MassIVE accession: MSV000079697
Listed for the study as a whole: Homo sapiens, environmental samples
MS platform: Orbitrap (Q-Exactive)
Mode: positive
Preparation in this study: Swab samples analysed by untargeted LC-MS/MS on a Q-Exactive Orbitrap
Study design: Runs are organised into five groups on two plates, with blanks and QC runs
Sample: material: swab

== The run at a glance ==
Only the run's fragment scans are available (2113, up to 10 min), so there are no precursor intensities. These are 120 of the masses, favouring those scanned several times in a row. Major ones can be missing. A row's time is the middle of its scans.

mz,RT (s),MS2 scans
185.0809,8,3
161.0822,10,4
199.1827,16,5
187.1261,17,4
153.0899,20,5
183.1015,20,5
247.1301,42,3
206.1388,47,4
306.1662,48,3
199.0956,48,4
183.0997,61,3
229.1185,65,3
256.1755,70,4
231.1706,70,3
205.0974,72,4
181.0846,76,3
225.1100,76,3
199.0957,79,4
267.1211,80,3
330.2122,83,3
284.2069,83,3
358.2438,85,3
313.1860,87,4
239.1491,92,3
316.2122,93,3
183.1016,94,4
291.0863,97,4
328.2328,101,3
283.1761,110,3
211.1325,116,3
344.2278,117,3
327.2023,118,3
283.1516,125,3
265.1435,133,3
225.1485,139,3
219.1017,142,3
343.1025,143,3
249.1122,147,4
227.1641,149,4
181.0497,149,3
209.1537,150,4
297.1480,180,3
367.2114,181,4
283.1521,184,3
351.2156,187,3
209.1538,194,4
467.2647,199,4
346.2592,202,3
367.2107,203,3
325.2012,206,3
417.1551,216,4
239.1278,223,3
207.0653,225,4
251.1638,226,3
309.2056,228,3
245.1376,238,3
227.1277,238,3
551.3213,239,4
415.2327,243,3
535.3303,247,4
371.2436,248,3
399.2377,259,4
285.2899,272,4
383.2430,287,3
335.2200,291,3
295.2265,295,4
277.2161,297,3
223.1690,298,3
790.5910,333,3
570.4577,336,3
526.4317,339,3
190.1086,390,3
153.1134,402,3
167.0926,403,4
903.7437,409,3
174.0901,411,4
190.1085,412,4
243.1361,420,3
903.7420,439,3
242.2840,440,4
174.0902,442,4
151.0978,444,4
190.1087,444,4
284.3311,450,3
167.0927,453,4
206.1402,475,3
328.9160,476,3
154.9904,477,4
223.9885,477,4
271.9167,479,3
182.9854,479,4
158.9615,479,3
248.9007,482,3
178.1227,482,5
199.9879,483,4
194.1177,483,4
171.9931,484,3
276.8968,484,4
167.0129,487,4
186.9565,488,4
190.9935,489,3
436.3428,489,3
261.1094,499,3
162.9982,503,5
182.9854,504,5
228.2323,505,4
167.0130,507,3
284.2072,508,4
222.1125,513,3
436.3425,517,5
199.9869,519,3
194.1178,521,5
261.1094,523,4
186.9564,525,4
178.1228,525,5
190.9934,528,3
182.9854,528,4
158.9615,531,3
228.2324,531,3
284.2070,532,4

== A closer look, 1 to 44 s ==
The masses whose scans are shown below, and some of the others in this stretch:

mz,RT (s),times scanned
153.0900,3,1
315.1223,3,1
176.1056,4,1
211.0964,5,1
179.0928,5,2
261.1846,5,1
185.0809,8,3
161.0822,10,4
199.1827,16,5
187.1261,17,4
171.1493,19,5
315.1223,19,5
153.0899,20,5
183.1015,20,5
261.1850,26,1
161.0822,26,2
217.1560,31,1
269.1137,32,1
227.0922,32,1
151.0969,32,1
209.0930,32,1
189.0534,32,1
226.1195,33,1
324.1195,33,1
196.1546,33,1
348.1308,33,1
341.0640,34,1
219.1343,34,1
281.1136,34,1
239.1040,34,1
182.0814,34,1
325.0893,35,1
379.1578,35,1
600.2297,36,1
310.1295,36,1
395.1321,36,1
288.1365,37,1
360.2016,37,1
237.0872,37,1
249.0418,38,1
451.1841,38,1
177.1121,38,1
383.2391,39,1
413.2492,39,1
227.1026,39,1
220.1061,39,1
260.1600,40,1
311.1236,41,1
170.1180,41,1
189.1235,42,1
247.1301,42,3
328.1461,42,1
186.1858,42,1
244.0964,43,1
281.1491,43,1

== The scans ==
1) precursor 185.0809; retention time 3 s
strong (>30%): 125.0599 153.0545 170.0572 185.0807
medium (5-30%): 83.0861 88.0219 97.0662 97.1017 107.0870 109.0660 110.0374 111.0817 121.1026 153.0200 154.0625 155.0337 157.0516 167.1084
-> Ion C9H13O4+, likely [M+H]+ of C9H12O4; structure open.
Peak formulas, by exact mass:
  m/z 83.0861 C6H11+
  m/z 97.1017 C7H13+ (loss of C2O4)
  m/z 125.0599 C7H9O2+ (loss of C2H4O2)
  m/z 153.0545 C8H9O3+ (loss of CH4O)
  m/z 154.0625 C8H10O3+•
  m/z 155.0337 C7H7O4+ (loss of C2H6)
  m/z 170.0572 C8H10O4+•
  m/z 185.0807 C9H13O4+ (precursor)

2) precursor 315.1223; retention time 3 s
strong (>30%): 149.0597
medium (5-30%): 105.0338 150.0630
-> Likely Diethylene glycol dibenzoate, O=C(OCCOCCOC(=O)c1ccccc1)c1ccccc1 or a close isomer (C18H18O5, [M+H]+).
Peak formulas, by exact mass:
  m/z 105.0338 C7H5O+
  m/z 149.0597 C9H9O2+
Ranked candidates for C18H18O5 [M+H]+:
  Diethylene glycol dibenzoate, O=C(OCCOCCOC(=O)c1ccccc1)c1ccccc1: 0.42
  none of these: 0.58

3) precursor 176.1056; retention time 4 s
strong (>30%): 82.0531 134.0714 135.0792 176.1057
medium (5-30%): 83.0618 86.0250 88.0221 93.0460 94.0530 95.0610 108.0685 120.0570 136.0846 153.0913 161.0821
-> Low-mass fragments fit 134.0714 C7H8N3+. No formula scored well. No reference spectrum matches.

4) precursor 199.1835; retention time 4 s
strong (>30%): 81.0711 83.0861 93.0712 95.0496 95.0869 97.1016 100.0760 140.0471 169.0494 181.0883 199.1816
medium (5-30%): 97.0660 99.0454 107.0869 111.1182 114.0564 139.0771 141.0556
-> No formula scored well. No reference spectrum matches.

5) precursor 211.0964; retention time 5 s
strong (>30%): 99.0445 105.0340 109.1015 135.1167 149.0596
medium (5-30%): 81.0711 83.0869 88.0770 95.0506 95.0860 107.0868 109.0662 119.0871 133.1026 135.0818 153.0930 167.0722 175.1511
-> Ion C11H15O4+, likely [M+H]+ of C11H14O4; structure open. A better scan would help confirm this.
Peak formulas, by exact mass:
  m/z 95.0860 C7H11+
  m/z 99.0445 C5H7O2+
  m/z 105.0340 C7H5O+
  m/z 109.1015 C8H13+
  m/z 149.0596 C9H9O2+ (loss of C2H6O2)
Ranked candidates for C11H14O4 [M+H]+:
  2-(2-Hydroxyethoxy)ethyl benzoate, O=C(OCCOCCO)c1ccccc1: 0.12
  none of these: 0.88

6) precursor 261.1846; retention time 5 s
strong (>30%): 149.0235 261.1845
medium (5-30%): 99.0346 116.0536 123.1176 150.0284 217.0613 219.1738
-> Best ion formula, uncertain: C17H25O2+. A better scan would help confirm this.

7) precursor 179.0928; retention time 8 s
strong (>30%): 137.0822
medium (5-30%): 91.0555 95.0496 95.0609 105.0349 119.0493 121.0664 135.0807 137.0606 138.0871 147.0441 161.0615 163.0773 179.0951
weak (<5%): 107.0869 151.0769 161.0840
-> Best ion formula, uncertain: C8H11N4O+. A better scan would help confirm this.
Peak formulas, by exact mass:
  m/z 95.0496 C6H7O+ (loss of C2H4N4)
  m/z 95.0609 C5H7N2+ (loss of C3H4N2O)
  m/z 137.0822 C6H9N4+ (loss of C2H2O)

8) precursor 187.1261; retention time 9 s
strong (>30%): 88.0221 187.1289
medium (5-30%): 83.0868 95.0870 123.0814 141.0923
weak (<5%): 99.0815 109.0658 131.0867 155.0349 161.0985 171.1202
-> Ion C9H19N2S+, likely [M+H]+ of C9H18N2S; structure open. A better scan would help confirm this.
Peak formulas, by exact mass:
  m/z 88.0221 C3H6NS+ (loss of C6H13N)
Ranked candidates for C9H18N2S [M+H]+:
  3-cyclohexyl-1,1-dimethylthiourea, CN(C)C(=S)NC1CCCCC1: 0.21
  3-butyl-2,3,6,7-tetrahydro-1,4-thiazepin-5-amine, CCCCC1CSCCC(N)=N1: 0.05
  none of these: 0.74

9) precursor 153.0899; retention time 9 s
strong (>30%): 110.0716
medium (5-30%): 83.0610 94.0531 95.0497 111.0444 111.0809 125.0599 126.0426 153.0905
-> Ion C9H13O2+, likely [M+H]+ of C9H12O2; structure open.

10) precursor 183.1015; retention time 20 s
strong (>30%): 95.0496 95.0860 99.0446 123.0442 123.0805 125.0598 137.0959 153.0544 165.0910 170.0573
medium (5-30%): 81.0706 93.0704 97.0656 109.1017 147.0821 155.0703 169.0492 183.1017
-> Ion C10H15O3+, likely [M+H]+ of C10H14O3; structure open.
Peak formulas, by exact mass:
  m/z 81.0706 C6H9+
  m/z 93.0704 C7H9+ (loss of C3H6O3)
  m/z 95.0496 C6H7O+ (loss of C4H8O2)
  m/z 95.0860 C7H11+ (loss of C3H4O3)
  m/z 97.0656 C6H9O+ (loss of C4H6O2)
  m/z 99.0446 C5H7O2+ (loss of C5H8O)
  m/z 109.1017 C8H13+ (loss of C2H2O3)
  m/z 123.0442 C7H7O2+ (loss of C3H8O)
  m/z 123.0805 C8H11O+ (loss of C2H4O2)
  m/z 125.0598 C7H9O2+ (loss of C3H6O)
  m/z 137.0959 C9H13O+ (loss of CH2O2)
  m/z 153.0544 C8H9O3+ (loss of C2H6)
  m/z 155.0703 C8H11O3+ (loss of C2H4)
  m/z 165.0910 C10H13O2+ (loss of H2O)
  m/z 183.1017 C10H15O3+ (precursor)

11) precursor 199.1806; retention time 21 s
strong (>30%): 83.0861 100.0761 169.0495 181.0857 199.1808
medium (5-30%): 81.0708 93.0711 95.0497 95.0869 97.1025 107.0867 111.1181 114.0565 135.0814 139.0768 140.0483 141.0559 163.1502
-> Best ion formula, uncertain: C11H23N2O+. This ion alone may not settle the call.

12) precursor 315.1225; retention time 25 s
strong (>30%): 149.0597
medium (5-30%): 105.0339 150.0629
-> Likely Diethylene glycol dibenzoate, O=C(OCCOCCOC(=O)c1ccccc1)c1ccccc1 or a close isomer (C18H18O5, [M+H]+).
Peak formulas, by exact mass:
  m/z 105.0339 C7H5O+
  m/z 149.0597 C9H9O2+
Ranked candidates for C18H18O5 [M+H]+:
  Diethylene glycol dibenzoate, O=C(OCCOCCOC(=O)c1ccccc1)c1ccccc1: 0.42
  none of these: 0.58

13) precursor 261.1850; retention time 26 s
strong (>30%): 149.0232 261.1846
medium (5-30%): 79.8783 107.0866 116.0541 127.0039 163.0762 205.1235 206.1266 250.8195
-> Best ion formula, uncertain: C17H25O2+. A better scan would help confirm this.

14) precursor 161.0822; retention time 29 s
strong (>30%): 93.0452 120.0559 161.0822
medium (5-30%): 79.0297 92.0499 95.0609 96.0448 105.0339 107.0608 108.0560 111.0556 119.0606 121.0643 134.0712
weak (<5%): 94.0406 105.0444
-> Composition C8H9N4+; not identified further.
Peak formulas, by exact mass:
  m/z 79.0297 C4H3N2+ (loss of C4H6N2)
  m/z 92.0499 C6H6N+ (loss of C2H3N3)
  m/z 93.0452 C5H5N2+ (loss of C3H4N2)
  m/z 94.0406 C4H4N3+ (loss of C4H5N)
  m/z 95.0609 C5H7N2+ (loss of C3H2N2)
  m/z 105.0444 C6H5N2+ (loss of C2H4N2)
  m/z 107.0608 C6H7N2+ (loss of C2H2N2)
  m/z 108.0560 C5H6N3+ (loss of C3H3N)
  m/z 119.0606 C7H7N2+ (loss of CH2N2)
  m/z 120.0559 C6H6N3+ (loss of C2H3N)
  m/z 121.0643 C6H7N3+•
  m/z 134.0712 C7H8N3+ (loss of HCN)
  m/z 161.0822 C8H9N4+ (precursor)

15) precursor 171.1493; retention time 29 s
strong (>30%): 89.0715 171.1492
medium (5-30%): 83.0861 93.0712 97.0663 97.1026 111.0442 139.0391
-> Ion C9H19N2O+, likely [M+H]+ of C9H18N2O; structure open.
Peak formulas, by exact mass:
  m/z 83.0861 C6H11+ (loss of C3H8N2O)
  m/z 89.0715 C3H9N2O+ (loss of C6H10)
  m/z 171.1492 C9H19N2O+ (precursor)
Ranked candidates for C9H18N2O [M+H]+:
  3-Cyclohexyl-1,1-dimethylurea, CN(C)C(=O)NC1CCCCC1: 0.13
  1-Cyclohexyl-3-ethylurea, CCNC(=O)NC1CCCCC1: 0.05
  none of these: 0.82

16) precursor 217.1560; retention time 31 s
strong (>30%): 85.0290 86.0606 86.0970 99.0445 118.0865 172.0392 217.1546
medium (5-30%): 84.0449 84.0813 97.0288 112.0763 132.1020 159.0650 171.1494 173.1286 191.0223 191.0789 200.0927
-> Best ion formula, uncertain: C10H21N2O3+.
Peak formulas, by exact mass:
  m/z 84.0449 C4H6NO+
  m/z 84.0813 C5H10N+
  m/z 85.0290 C4H5O2+
  m/z 86.0606 C4H8NO+
  m/z 86.0970 C5H12N+
  m/z 97.0288 C5H5O2+
  m/z 99.0445 C5H7O2+
  m/z 112.0763 C6H10NO+
  m/z 118.0865 C5H12NO2+ (loss of C5H9NO)
  m/z 132.1020 C6H14NO2+ (loss of C4H7NO)
  m/z 171.1494 C9H19N2O+ (loss of CH2O2)
  m/z 173.1286 C8H17N2O2+ (loss of C2H4O)
  m/z 217.1546 C10H21N2O3+ (precursor)

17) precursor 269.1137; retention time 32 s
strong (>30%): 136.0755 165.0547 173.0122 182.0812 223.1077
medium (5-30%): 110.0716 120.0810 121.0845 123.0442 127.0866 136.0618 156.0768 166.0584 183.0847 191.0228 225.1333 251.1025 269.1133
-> Likely Ser-Tyr, NC(CO)C(=O)NC(Cc1ccc(O)cc1)C(=O)O or a close isomer (C12H16N2O5, [M+H]+).
Peak formulas, by exact mass:
  m/z 120.0810 C8H10N+
  m/z 123.0442 C7H7O2+
  m/z 127.0866 C6H11N2O+
  m/z 136.0755 C8H10NO+
  m/z 165.0547 C9H9O3+
  m/z 182.0812 C9H12NO3+ (loss of C3H5NO2)
  m/z 223.1077 C11H15N2O3+ (loss of CH2O2)
  m/z 251.1025 C12H15N2O4+ (loss of H2O)
  m/z 269.1133 C12H17N2O5+ (precursor)
Ranked candidates for C12H16N2O5 [M+H]+:
  Ser-Tyr, NC(CO)C(=O)NC(Cc1ccc(O)cc1)C(=O)O: 0.41
  none of these: 0.59

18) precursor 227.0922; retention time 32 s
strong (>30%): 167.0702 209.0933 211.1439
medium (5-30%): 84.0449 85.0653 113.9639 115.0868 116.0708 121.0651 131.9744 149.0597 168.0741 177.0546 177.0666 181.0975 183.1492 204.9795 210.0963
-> Ion C11H15O5+, likely [M+H]+ of C11H14O5; structure open. Much of the strong signal is not assigned to this ion.

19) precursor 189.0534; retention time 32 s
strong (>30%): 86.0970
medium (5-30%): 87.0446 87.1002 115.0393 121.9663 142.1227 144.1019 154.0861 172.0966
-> Low-mass fragments fit 115.0393 C5H7O3+, 87.0446 C4H7O2+. No formula scored well. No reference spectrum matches.

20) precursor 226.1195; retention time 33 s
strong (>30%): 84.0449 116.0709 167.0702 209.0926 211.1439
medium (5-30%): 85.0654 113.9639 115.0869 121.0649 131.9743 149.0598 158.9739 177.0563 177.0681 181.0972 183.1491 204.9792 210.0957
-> Losses from the precursor: NH3 to 209.0926, CH3NO to 181.0972. Ranked ion formulas (unconfirmed): C10H16N3O3+ 0.78. If right, neutral C10H15N3O3, [M+H]+. Under C10H16N3O3+: peaks explained: 209.0926 C10H13N2O3+, 181.0972 C9H13N2O2+, 167.0702 C9H11O3+, 149.0598 C9H9O2+, 121.0649 C8H9O+, 116.0709 C5H10NO2+, 115.0869 C5H11N2O+, 85.0654 C5H9O+, 84.0449 C4H6NO+. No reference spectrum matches.

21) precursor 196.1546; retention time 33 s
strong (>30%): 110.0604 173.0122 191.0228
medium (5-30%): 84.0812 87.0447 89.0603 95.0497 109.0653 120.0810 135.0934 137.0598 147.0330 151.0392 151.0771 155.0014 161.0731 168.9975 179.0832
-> Best ion formula, uncertain: C8H22NO4+. This spectrum alone may not be enough to confirm it. Much of the strong signal is not assigned to this ion.

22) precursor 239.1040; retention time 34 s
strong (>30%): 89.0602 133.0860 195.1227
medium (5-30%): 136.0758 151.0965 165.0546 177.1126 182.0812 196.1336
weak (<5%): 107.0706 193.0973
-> Best ion formula, uncertain: C11H15N2O4+. A better scan would help confirm this. Much of the strong signal is not assigned to this ion.

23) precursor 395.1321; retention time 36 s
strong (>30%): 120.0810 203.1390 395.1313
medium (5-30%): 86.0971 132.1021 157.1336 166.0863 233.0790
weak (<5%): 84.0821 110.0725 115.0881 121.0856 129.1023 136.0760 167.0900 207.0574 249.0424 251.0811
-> Losses from the precursor: C6H10O5 to 233.0790. Low-mass fragments fit 157.1336 C8H17N2O+, 136.0760 C8H10NO+, 132.1021 C6H14NO2+, 129.1023 C6H13N2O+, 120.0810 C8H10N+, 86.0971 C5H12N+. Possible markers: 120.0810 (phenylalanine immonium). No formula scored well. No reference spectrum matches.

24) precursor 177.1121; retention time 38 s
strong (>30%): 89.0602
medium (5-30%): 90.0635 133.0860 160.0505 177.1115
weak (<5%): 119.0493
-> Composition C8H17O4+; not identified further.
Peak formulas, by exact mass:
  m/z 89.0602 C4H9O2+ (loss of C4H8O2)
  m/z 133.0860 C6H13O3+ (loss of C2H4O)
  m/z 177.1115 C8H17O4+ (precursor)

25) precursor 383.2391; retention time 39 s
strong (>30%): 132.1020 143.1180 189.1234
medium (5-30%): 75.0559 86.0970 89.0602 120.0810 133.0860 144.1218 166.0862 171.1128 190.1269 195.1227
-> Low-mass fragments fit 143.1180 C7H15N2O+, 133.0860 C6H13O3+, 132.1020 C6H14NO2+, 120.0810 C8H10N+, 89.0602 C4H9O2+, 86.0970 C5H12N+, 75.0559 C2H7N2O+. Possible markers: 86.0970 (leucine or isoleucine immonium). Ranked ion formulas (unconfirmed): C16H35N2O8+ 0.09. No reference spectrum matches.

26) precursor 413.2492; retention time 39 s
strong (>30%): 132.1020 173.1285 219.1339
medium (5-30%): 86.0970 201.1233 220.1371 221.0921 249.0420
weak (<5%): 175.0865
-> Low-mass fragments fit 132.1020 C6H14NO2+, 86.0970 C5H12N+. No formula scored well. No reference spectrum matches.

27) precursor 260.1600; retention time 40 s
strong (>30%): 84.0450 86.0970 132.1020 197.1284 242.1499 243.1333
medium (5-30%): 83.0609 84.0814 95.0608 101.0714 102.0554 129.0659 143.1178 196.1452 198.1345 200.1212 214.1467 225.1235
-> Ion C11H22N3O4+, likely [M+H]+ of C11H21N3O4; structure open.
Peak formulas, by exact mass:
  m/z 83.0609 C4H7N2+
  m/z 84.0450 C4H6NO+
  m/z 84.0814 C5H10N+
  m/z 86.0970 C5H12N+
  m/z 95.0608 C5H7N2+
  m/z 101.0714 C4H9N2O+
  m/z 102.0554 C4H8NO2+
  m/z 129.0659 C5H9N2O2+
  m/z 132.1020 C6H14NO2+
  m/z 143.1178 C7H15N2O+
  m/z 196.1452 C10H18N3O+ (loss of CH2O2 + H2O)
  m/z 197.1284 C10H17N2O2+ (loss of CH5NO2)
  m/z 225.1235 C11H17N2O3+ (loss of H2O + NH3)
  m/z 242.1499 C11H20N3O3+ (loss of H2O)
  m/z 243.1333 C11H19N2O4+ (loss of NH3)
Ranked candidates for C11H21N3O4 [M+H]+:
  Gln-Ile, CCC(C)C(NC(=O)C(N)CCC(N)=O)C(=O)O: 0.10
  Gln-Leu, CC(C)CC(NC(=O)C(N)CCC(N)=O)C(=O)O: 0.06
  none of these: 0.84

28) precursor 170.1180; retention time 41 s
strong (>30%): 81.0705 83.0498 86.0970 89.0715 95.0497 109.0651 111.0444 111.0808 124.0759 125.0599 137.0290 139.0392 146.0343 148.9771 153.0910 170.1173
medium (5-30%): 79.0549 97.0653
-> Composition C9H16NO2+; not identified further. May be an in-source fragment.
Peak formulas, by exact mass:
  m/z 79.0549 C6H7+ (loss of C3H9NO2)
  m/z 81.0705 C6H9+ (loss of C3H7NO2)
  m/z 83.0498 C5H7O+ (loss of C4H9NO)
  m/z 86.0970 C5H12N+ (loss of C4H4O2)
  m/z 95.0497 C6H7O+ (loss of C3H9NO)
  m/z 97.0653 C6H9O+ (loss of C3H7NO)
  m/z 109.0651 C7H9O+ (loss of C2H7NO)
  m/z 111.0444 C6H7O2+ (loss of C3H9N)
  m/z 111.0808 C7H11O+ (loss of C2H5NO)
  m/z 124.0759 C7H10NO+ (loss of C2H6O)
  m/z 125.0599 C7H9O2+ (loss of C2H7N)
  m/z 153.0910 C9H13O2+ (loss of NH3)
  m/z 170.1173 C9H16NO2+ (precursor)

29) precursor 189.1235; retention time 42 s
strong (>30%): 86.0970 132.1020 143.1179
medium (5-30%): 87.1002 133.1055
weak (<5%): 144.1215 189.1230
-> Composition C8H17N2O3+; not identified further.
Peak formulas, by exact mass:
  m/z 86.0970 C5H12N+
  m/z 132.1020 C6H14NO2+ (loss of C2H3NO)
  m/z 143.1179 C7H15N2O+ (loss of CH2O2)
  m/z 189.1230 C8H17N2O3+ (precursor)

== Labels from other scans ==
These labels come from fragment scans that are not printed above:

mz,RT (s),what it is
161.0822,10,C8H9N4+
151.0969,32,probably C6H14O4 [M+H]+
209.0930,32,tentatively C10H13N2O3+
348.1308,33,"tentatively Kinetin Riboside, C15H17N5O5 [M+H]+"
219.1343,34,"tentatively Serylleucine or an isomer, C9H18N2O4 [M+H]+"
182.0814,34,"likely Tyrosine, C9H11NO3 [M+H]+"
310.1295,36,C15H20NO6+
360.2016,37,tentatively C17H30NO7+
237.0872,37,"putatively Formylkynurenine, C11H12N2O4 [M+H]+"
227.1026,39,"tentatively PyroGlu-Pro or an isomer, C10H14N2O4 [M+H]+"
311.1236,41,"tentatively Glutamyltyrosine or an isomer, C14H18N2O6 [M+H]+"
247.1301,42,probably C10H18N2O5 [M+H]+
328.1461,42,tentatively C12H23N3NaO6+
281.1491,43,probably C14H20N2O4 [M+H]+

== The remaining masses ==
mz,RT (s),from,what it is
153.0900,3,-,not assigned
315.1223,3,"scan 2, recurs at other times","likely Diethylene glycol dibenzoate or an isomer, C18H18O5 [M+H]+, usually a lab contaminant (perhaps background, or a peak's tail)"
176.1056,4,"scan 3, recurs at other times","not assigned (perhaps background, or a peak's tail)"
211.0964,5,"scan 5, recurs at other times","probably C11H14O4 [M+H]+ (perhaps background, or a peak's tail)"
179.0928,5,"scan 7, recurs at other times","tentatively C8H11N4O+ (perhaps background, or a peak's tail)"
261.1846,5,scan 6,tentatively C17H25O2+
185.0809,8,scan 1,probably C9H12O4 [M+H]+
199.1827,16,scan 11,tentatively C11H23N2O+
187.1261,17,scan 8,probably C9H18N2S [M+H]+
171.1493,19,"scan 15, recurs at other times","probably C9H18N2O [M+H]+ (perhaps background, or a peak's tail)"
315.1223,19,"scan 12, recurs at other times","likely Diethylene glycol dibenzoate or an isomer, C18H18O5 [M+H]+, usually a lab contaminant (perhaps background, or a peak's tail)"
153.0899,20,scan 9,probably C9H12O2 [M+H]+
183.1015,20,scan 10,probably C10H14O3 [M+H]+
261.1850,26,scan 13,tentatively C17H25O2+
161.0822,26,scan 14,C8H9N4+
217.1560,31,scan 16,tentatively C10H21N2O3+
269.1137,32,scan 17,"likely Ser-Tyr or an isomer, C12H16N2O5 [M+H]+"
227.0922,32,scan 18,probably C11H14O5 [M+H]+ (the spectrum may be mixed)
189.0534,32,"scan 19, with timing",probably [M+K]+ of the molecule that gives 151.0969 (C6H14O4)
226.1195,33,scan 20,not assigned
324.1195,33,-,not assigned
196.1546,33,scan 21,tentatively C8H22NO4+ (the spectrum may be mixed)
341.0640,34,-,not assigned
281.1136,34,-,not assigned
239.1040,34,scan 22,tentatively C11H15N2O4+ (the spectrum may be mixed)
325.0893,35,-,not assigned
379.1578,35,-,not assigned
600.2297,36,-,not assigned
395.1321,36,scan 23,not assigned
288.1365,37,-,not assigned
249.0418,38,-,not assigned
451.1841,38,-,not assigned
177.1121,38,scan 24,C8H17O4+
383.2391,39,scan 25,not assigned
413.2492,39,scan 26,not assigned
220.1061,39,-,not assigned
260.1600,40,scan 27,probably C11H21N3O4 [M+H]+
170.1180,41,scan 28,C9H16NO2+
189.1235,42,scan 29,C8H17N2O3+
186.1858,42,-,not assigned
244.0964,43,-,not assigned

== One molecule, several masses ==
- At 32 s, 2 masses probably come from one molecule, C6H14O4: 151.0969 [M+H]+ and 189.0534 [M+K]+.